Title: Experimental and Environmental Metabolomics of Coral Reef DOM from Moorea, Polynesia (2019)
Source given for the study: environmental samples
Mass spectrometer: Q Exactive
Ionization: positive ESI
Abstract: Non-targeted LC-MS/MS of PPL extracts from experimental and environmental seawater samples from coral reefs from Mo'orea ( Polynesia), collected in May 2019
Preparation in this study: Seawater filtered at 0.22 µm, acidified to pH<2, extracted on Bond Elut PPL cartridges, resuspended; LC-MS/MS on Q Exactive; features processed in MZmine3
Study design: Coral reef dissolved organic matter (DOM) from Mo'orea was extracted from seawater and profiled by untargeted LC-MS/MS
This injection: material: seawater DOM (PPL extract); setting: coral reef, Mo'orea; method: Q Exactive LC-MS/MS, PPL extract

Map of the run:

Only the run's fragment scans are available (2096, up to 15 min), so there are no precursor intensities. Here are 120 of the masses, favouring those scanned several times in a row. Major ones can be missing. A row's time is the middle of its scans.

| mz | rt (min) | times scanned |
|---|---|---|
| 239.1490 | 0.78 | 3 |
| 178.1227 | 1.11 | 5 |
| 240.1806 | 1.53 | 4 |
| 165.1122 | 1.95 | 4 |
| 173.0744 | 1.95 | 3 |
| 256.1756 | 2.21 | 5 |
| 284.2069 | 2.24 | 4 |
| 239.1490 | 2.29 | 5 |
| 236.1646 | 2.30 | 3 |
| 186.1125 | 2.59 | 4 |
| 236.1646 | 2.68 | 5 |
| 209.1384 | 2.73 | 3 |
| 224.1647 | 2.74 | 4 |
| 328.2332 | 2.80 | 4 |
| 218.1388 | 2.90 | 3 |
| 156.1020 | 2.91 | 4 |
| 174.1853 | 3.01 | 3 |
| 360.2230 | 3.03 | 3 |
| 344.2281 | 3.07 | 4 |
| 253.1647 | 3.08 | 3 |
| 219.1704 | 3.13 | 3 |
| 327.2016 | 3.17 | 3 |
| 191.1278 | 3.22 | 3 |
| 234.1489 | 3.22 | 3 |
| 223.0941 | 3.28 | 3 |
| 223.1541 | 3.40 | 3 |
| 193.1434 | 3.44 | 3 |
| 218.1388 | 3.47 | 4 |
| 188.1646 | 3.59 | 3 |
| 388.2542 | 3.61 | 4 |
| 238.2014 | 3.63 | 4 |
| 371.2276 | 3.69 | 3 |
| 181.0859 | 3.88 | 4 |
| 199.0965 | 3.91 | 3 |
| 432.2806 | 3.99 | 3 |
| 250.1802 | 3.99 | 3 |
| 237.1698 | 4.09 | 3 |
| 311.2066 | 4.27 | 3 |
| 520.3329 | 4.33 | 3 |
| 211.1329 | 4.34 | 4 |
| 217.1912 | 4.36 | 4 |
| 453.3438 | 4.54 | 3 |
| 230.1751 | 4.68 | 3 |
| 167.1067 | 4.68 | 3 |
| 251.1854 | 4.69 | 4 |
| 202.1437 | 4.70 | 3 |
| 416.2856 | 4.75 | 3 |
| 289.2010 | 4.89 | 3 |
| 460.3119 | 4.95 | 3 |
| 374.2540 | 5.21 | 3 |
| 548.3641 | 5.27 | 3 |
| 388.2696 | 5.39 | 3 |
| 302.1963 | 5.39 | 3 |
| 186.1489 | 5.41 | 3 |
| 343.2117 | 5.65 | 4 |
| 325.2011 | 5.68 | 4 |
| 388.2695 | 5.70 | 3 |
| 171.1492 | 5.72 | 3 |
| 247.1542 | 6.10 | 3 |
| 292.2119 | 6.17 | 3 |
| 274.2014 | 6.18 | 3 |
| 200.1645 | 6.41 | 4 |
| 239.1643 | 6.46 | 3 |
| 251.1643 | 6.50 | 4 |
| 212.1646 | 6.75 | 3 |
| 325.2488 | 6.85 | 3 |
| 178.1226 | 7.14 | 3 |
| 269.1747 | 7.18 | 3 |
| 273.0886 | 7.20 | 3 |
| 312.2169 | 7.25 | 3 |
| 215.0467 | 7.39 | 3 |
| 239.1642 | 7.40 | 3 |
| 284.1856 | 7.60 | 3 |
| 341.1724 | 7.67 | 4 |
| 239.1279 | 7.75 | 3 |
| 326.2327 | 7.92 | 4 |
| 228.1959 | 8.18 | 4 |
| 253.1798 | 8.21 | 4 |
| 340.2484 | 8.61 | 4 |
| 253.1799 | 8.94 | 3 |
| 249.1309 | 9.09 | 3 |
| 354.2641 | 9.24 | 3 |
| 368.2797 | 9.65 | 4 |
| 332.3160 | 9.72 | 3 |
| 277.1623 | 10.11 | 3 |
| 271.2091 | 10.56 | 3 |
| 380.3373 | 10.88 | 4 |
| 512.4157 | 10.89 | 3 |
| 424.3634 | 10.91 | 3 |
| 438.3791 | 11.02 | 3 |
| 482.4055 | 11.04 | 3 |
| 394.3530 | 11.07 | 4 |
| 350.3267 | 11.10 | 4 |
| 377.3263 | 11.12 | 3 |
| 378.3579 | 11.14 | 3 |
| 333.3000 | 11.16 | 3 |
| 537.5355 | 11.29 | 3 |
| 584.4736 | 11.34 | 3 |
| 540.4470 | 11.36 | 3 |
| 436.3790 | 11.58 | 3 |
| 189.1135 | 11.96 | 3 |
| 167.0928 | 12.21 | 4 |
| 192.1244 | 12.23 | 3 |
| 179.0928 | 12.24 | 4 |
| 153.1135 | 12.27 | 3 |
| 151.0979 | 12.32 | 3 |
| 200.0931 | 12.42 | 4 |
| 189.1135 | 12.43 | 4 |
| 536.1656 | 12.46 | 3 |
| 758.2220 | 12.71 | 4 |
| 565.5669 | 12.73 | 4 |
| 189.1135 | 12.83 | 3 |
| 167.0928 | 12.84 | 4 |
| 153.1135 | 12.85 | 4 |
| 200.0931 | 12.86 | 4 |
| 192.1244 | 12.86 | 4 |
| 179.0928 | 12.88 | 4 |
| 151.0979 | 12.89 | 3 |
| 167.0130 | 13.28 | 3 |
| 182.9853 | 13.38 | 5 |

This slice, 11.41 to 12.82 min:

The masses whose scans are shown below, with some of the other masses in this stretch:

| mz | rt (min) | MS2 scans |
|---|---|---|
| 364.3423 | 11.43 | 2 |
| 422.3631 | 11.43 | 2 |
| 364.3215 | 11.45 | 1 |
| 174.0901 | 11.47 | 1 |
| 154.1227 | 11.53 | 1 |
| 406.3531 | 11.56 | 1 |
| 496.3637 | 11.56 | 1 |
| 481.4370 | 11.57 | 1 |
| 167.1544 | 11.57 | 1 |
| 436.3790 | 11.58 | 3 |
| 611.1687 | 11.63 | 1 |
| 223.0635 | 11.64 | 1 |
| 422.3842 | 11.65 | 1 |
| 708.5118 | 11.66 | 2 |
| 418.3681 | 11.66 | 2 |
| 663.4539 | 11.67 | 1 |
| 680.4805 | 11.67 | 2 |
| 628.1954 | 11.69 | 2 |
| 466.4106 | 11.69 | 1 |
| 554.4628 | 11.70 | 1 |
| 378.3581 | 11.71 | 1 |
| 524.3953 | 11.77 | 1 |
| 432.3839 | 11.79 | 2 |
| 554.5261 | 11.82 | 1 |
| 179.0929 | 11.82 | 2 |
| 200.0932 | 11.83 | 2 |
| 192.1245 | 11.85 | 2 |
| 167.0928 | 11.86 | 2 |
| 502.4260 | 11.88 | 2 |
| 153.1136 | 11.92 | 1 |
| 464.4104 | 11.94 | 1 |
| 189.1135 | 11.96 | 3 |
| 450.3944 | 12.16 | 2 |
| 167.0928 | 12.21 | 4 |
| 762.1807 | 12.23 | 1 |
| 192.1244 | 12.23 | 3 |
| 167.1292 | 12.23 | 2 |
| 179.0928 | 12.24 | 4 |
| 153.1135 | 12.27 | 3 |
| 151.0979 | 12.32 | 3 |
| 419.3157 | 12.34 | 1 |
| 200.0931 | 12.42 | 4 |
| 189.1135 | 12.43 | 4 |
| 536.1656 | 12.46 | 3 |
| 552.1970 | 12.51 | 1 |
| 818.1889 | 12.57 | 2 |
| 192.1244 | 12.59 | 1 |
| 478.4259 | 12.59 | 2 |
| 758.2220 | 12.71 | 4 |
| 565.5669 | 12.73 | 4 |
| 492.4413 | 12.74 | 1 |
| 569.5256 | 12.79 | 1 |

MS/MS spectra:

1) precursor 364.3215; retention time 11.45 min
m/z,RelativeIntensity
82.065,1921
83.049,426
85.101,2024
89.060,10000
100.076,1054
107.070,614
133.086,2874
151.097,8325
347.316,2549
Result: Ion formula C23H42NO2+; adduct and structure open. A better scan would help confirm this.
Peak assignments:
82.065 = C5H8N+
83.049 = C5H7O+
85.101 = C6H13+
100.076 = C5H10NO+

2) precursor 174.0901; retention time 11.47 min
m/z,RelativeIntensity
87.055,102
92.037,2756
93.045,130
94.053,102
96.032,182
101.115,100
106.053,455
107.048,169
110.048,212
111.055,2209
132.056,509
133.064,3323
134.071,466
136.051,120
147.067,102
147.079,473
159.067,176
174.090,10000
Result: Losses from the precursor: HCN to 147.079. Small ions: 159.067 C8H7N4+, 134.071 C7H8N3+, 132.056 C7H6N3+. Formula: undetermined. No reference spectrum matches.

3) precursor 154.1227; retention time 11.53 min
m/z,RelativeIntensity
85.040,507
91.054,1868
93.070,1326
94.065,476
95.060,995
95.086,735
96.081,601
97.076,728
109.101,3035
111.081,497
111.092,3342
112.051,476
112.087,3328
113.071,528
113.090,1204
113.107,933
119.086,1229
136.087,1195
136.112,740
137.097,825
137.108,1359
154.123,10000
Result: Ion formula C9H16NO+; adduct and structure open.

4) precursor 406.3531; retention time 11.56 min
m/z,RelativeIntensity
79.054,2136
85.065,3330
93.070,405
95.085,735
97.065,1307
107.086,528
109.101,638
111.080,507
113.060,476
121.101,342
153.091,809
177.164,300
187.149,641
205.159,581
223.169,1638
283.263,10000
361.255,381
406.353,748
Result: Best ion formula, uncertain: C22H48NO5+. A better scan would help confirm this. Some main peaks are unassigned, so the spectrum may be mixed.

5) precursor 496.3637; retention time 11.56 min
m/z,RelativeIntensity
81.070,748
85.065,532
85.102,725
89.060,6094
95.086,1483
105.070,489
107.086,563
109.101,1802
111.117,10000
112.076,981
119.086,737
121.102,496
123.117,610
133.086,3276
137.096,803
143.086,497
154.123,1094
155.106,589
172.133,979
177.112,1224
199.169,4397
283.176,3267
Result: Best ion formula, uncertain: C28H50NO6+. This spectrum alone may not be enough to confirm it.
Peak assignments:
81.070 = C6H9+
85.065 = C5H9O+
85.102 = C6H13+
95.086 = C7H11+
105.070 = C8H9+
107.086 = C8H11+
109.101 = C8H13+
111.117 = C8H15+
119.086 = C9H11+
121.102 = C9H13+
123.117 = C9H15+
137.096 = C9H13O+
143.086 = C11H11+
154.123 = C9H16NO+
155.106 = C9H15O2+
172.133 = C9H18NO2+
199.169 = C12H23O2+

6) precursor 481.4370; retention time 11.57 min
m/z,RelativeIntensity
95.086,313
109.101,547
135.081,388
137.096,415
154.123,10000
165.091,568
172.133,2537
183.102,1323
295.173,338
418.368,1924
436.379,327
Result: Best ion formula, uncertain: C29H57N2O3+.
Peak assignments:
109.101 = C8H13+
137.096 = C9H13O+
154.123 = C9H16NO+
165.091 = C10H13O2+
172.133 = C9H18NO2+
183.102 = C10H15O3+
418.368 = C27H48NO2+

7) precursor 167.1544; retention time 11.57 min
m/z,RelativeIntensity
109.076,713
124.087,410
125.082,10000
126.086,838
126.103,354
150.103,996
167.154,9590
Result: Small ions: 109.076 C6H9N2+. Formula: undetermined. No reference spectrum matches.

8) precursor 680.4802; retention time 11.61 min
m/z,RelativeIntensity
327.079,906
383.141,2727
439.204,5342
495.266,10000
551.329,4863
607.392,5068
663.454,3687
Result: [M+NH4]+ of C42H63O4P, probably Tris(2,4-di-tert-butylphenyl)phosphate, CC(C)(C)c1ccc(OP(=O)(Oc2ccc(C(C)(C)C)cc2C(C)(C)C)Oc2ccc(C(C)(C)C)cc2C(C)(C)C)c(C(C)(C)C)c1.
Peak assignments:
327.079 = C18H16O4P+
383.141 = C22H24O4P+
439.204 = C26H32O4P+
495.266 = C30H40O4P+
551.329 = C34H48O4P+
607.392 = C38H56O4P+ (loss of C4H11N)
663.454 = C42H64O4P+ (loss of NH3)
Candidates for C42H63O4P [M+NH4]+, with the chance of each:
Tris(2,4-di-tert-butylphenyl)phosphate, CC(C)(C)c1ccc(OP(=O)(Oc2ccc(C(C)(C)C)cc2C(C)(C)C)Oc2ccc(C(C)(C)C)cc2C(C)(C)C)c(C(C)(C)C)c1 0.84
none of these 0.16

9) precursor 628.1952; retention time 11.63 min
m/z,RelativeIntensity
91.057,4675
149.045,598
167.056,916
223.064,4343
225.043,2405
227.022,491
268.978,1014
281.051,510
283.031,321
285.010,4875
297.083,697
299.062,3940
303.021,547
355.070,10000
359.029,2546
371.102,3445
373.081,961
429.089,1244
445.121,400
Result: Likely siloxane background ion.

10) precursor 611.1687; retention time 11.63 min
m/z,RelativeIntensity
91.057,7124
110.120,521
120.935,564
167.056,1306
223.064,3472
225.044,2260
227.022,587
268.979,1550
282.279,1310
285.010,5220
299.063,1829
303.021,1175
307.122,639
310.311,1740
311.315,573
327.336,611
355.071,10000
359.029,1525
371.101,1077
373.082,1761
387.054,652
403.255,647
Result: Likely siloxane background ion.

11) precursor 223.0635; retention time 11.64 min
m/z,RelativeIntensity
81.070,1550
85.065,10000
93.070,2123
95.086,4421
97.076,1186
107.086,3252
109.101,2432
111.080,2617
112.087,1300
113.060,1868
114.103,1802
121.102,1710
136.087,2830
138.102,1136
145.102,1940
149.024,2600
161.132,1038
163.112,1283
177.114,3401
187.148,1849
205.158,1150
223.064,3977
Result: Small ions: 136.087 C7H10N3+, 113.060 C6H9O2+, 111.080 C7H11O+, 107.086 C8H11+, 97.076 C5H9N2+, 95.086 C7H11+, 93.070 C7H9+, 85.065 C5H9O+, 81.070 C6H9+. Formula: undetermined. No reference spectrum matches.

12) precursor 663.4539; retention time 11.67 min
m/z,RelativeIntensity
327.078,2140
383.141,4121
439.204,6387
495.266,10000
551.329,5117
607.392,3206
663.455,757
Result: Comes out with scan 8, and together they fit one molecule, C42H63O4P, as [M+NH4]+ there and [M+H]+ here. [M+H]+ of Tris(2,4-di-tert-butylphenyl)phosphate (C42H63O4P); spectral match. CC(C)(C)c1ccc(OP(=O)(Oc2ccc(C(C)(C)C)cc2C(C)(C)C)Oc2ccc(C(C)(C)C)cc2C(C)(C)C)c(C(C)(C)C)c1 A positional isomer or stereoisomer could give the same spectrum.
Peak assignments:
383.141 = C22H24O4P+
439.204 = C26H32O4P+
495.266 = C30H40O4P+
551.329 = C34H48O4P+
607.392 = C38H56O4P+ (loss of C4H8)
663.455 = C42H64O4P+ (precursor)

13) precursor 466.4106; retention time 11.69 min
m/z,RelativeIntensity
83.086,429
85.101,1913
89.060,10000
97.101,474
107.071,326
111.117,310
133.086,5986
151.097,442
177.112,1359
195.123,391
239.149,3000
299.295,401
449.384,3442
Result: Tentatively CCCCCCCCCCCCCCCOCCOCCOCCOCCOCCO or a related isomer (C25H52O6, [M+NH4]+).
Peak assignments:
83.086 = C6H11+
85.101 = C6H13+
97.101 = C7H13+
151.097 = C6H15O4+
239.149 = C10H23O6+
449.384 = C25H53O6+ (loss of NH3)

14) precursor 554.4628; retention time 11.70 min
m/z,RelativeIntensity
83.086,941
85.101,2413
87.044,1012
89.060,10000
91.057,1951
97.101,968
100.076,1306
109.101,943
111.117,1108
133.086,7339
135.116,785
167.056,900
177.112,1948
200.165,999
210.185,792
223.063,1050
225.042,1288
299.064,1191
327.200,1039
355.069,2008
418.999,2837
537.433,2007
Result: Tentatively CCCCCCCCCCCCCCCOCCOCCOCCOCCOCCOCCOCCO or a related isomer (C29H60O8, [M+NH4]+). Class: Organooxygen compounds.
Peak assignments:
83.086 = C6H11+
85.101 = C6H13+
87.044 = C4H7O2+
97.101 = C7H13+
109.101 = C8H13+
111.117 = C8H15+
135.116 = C10H15+
167.056 = C5H11O6+
200.165 = C11H22NO2+
210.185 = C13H24NO+
Candidates for C29H60O8 [M+NH4]+, with the chance of each:
CCCCCCCCCCCCCCCOCCOCCOCCOCCOCCOCCOCCO 0.42
none of these 0.58

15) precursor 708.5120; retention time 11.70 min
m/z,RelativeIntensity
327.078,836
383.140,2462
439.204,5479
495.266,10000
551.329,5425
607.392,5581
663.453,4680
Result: Likely siloxane background ion. A better scan would help confirm this.

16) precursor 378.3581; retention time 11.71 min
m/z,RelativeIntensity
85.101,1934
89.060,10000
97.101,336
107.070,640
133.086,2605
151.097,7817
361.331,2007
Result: Tentatively 2-[2-(2-pentadecoxyethoxy)ethoxy]ethanol, CCCCCCCCCCCCCCCOCCOCCOCCO or a related isomer (C21H44O4, [M+NH4]+).
Peak assignments:
85.101 = C6H13+
107.070 = C4H11O3+
151.097 = C6H15O4+
361.331 = C21H45O4+ (loss of NH3)

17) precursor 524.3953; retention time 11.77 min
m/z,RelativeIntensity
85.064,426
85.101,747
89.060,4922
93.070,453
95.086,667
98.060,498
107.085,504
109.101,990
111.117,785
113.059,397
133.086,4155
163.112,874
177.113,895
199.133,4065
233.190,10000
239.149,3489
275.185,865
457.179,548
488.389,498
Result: Likely formula C30H50O6 ([M+NH4]+, ion C30H54NO6+).
Peak assignments:
85.064 = C5H9O+
85.101 = C6H13+
93.070 = C7H9+
95.086 = C7H11+
107.085 = C8H11+
109.101 = C8H13+
111.117 = C8H15+
163.112 = C11H15O+
199.133 = C11H19O3+
233.190 = C16H25O+
239.149 = C10H23O6+
275.185 = C14H27O5+

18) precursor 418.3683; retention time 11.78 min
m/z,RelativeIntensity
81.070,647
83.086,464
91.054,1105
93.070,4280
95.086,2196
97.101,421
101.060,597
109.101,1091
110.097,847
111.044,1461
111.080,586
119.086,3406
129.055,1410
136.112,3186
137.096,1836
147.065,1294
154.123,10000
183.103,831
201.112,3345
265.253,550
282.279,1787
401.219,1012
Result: Best ion formula, uncertain: C27H48NO2+.
Peak assignments:
81.070 = C6H9+
83.086 = C6H11+
91.054 = C7H7+
93.070 = C7H9+
95.086 = C7H11+
97.101 = C7H13+
101.060 = C5H9O2+
109.101 = C8H13+
110.097 = C7H12N+
111.044 = C6H7O2+
111.080 = C7H11O+
119.086 = C9H11+
136.112 = C9H14N+
137.096 = C9H13O+
154.123 = C9H16NO+
265.253 = C18H33O+
282.279 = C18H36NO+

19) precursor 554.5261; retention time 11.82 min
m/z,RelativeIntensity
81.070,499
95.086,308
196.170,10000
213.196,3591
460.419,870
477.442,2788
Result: Candidate ion formulas, none certain: C33H68N3O3+, score 0.16. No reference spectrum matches.

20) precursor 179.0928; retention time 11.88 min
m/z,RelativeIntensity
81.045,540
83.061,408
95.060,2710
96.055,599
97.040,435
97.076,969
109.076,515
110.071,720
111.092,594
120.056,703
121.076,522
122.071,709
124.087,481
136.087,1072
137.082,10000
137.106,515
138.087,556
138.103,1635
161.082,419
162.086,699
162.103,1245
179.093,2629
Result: Likely formula C8H10N4O ([M+H]+, ion C8H11N4O+).
Peak assignments:
81.045 = C4H5N2+ (loss of C4H6N2O)
83.061 = C4H7N2+ (loss of C4H4N2O)
95.060 = C5H7N2+ (loss of C3H4N2O)
96.055 = C4H6N3+ (loss of C4H5NO)
97.040 = C4H5N2O+ (loss of C4H6N2)
97.076 = C5H9N2+ (loss of C3H2N2O)
109.076 = C6H9N2+ (loss of C2H2N2O)
110.071 = C5H8N3+ (loss of C3H3NO)
111.092 = C6H11N2+ (loss of C2N2O)
120.056 = C6H6N3+ (loss of C2H5NO)
121.076 = C7H9N2+ (loss of CH2N2O)
122.071 = C6H8N3+ (loss of C2H3NO)
124.087 = C6H10N3+ (loss of C2HNO)
136.087 = C7H10N3+ (loss of HNCO)
137.082 = C6H9N4+ (loss of C2H2O)
161.082 = C8H9N4+ (loss of H2O)
179.093 = C8H11N4O+ (precursor)

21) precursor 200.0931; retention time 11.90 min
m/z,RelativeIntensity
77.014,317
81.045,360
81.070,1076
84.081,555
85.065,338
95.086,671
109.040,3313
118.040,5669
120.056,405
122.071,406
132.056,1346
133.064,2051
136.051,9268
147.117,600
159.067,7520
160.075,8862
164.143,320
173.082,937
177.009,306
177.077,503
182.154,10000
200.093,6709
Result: Ion formula C10H10N5+; adduct and structure open.
Peak assignments:
118.040 = C6H4N3+ (loss of C4H6N2)
120.056 = C6H6N3+ (loss of C4H4N2)
122.071 = C6H8N3+ (loss of C4H2N2)
132.056 = C7H6N3+ (loss of C3H4N2)
133.064 = C7H7N3+•
159.067 = C8H7N4+ (loss of C2H3N)
160.075 = C8H8N4+•
173.082 = C9H9N4+ (loss of HCN)
200.093 = C10H10N5+ (precursor)

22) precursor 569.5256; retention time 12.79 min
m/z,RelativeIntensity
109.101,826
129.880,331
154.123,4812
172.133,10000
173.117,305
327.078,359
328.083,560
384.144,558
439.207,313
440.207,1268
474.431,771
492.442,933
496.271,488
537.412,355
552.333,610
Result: Best ion formula, uncertain: C34H69N2O4+.
Peak assignments:
109.101 = C8H13+
154.123 = C9H16NO+
172.133 = C9H18NO2+
474.431 = C31H56NO2+
492.442 = C31H58NO3+

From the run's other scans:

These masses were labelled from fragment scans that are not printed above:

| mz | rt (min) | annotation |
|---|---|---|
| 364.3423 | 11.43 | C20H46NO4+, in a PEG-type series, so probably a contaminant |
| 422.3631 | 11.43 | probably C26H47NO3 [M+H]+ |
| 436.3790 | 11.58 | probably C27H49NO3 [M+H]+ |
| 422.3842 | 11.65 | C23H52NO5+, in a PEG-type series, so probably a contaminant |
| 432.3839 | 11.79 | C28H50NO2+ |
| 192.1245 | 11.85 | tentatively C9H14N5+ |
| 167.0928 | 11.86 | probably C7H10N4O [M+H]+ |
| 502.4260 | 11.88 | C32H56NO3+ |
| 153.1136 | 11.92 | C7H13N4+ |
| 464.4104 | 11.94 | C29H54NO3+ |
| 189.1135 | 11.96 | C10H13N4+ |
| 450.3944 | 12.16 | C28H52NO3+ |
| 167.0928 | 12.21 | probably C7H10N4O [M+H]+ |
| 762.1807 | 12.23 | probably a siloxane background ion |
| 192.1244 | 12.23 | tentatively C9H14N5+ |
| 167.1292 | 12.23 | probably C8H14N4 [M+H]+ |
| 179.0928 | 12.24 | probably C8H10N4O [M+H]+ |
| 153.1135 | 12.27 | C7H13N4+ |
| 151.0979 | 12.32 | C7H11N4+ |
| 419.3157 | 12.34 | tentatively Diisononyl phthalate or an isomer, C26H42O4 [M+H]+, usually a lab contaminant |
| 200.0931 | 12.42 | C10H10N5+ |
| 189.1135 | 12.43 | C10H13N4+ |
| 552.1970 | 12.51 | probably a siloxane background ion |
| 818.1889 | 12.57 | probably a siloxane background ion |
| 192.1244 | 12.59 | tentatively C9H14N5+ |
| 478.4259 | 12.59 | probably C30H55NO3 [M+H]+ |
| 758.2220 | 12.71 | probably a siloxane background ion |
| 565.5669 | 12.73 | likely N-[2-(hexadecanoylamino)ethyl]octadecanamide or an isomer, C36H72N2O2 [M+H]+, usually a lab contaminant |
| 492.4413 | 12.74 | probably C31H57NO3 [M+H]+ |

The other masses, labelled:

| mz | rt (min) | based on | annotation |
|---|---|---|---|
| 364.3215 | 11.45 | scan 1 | probably C23H42NO2+ |
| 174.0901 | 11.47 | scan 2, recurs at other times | no label (perhaps background, or a peak's tail) |
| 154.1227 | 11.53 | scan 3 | probably C9H16NO+ |
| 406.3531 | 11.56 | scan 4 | tentatively C22H48NO5+ (the spectrum may be mixed) |
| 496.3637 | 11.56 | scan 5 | tentatively C28H50NO6+ |
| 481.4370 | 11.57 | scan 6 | tentatively C29H57N2O3+ |
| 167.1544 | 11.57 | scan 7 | no label |
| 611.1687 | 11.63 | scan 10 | probably a siloxane background ion |
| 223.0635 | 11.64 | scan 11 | no label |
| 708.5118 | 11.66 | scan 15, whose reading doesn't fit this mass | no label |
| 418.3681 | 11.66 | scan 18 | tentatively C27H48NO2+ |
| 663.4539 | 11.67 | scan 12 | putatively Tris(2,4-di-tert-butylphenyl)phosphate, C42H63O4P [M+H]+, usually a lab contaminant |
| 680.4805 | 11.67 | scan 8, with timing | probably [M+NH4]+ of the molecule that gives 663.4539 (putatively Tris(2,4-di-tert-butylphenyl)phosphate), usually a lab contaminant |
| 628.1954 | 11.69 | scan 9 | probably a siloxane background ion |
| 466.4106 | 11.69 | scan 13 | tentatively CCCCCCCCCCCCCCCOCCOCCOCCOCCOCCO or an isomer, C25H52O6 [M+NH4]+, usually a lab contaminant |
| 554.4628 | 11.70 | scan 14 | tentatively CCCCCCCCCCCCCCCOCCOCCOCCOCCOCCOCCOCCO or an isomer, C29H60O8 [M+NH4]+, usually a lab contaminant |
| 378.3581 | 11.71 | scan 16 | tentatively 2-[2-(2-pentadecoxyethoxy)ethoxy]ethanol or an isomer, C21H44O4 [M+NH4]+, usually a lab contaminant |
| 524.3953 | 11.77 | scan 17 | probably C30H50O6 [M+NH4]+ |
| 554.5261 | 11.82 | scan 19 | no label |
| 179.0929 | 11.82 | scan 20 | probably C8H10N4O [M+H]+ |
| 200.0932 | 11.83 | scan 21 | C10H10N5+ |
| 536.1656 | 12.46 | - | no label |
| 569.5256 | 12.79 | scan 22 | tentatively C34H69N2O4+ |

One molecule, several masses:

- At 11.67 min, 2 masses probably come from one molecule, putatively Tris(2,4-di-tert-butylphenyl)phosphate (C42H63O4P), usually a lab contaminant: 663.4539 [M+H]+ and 680.4805 [M+NH4]+.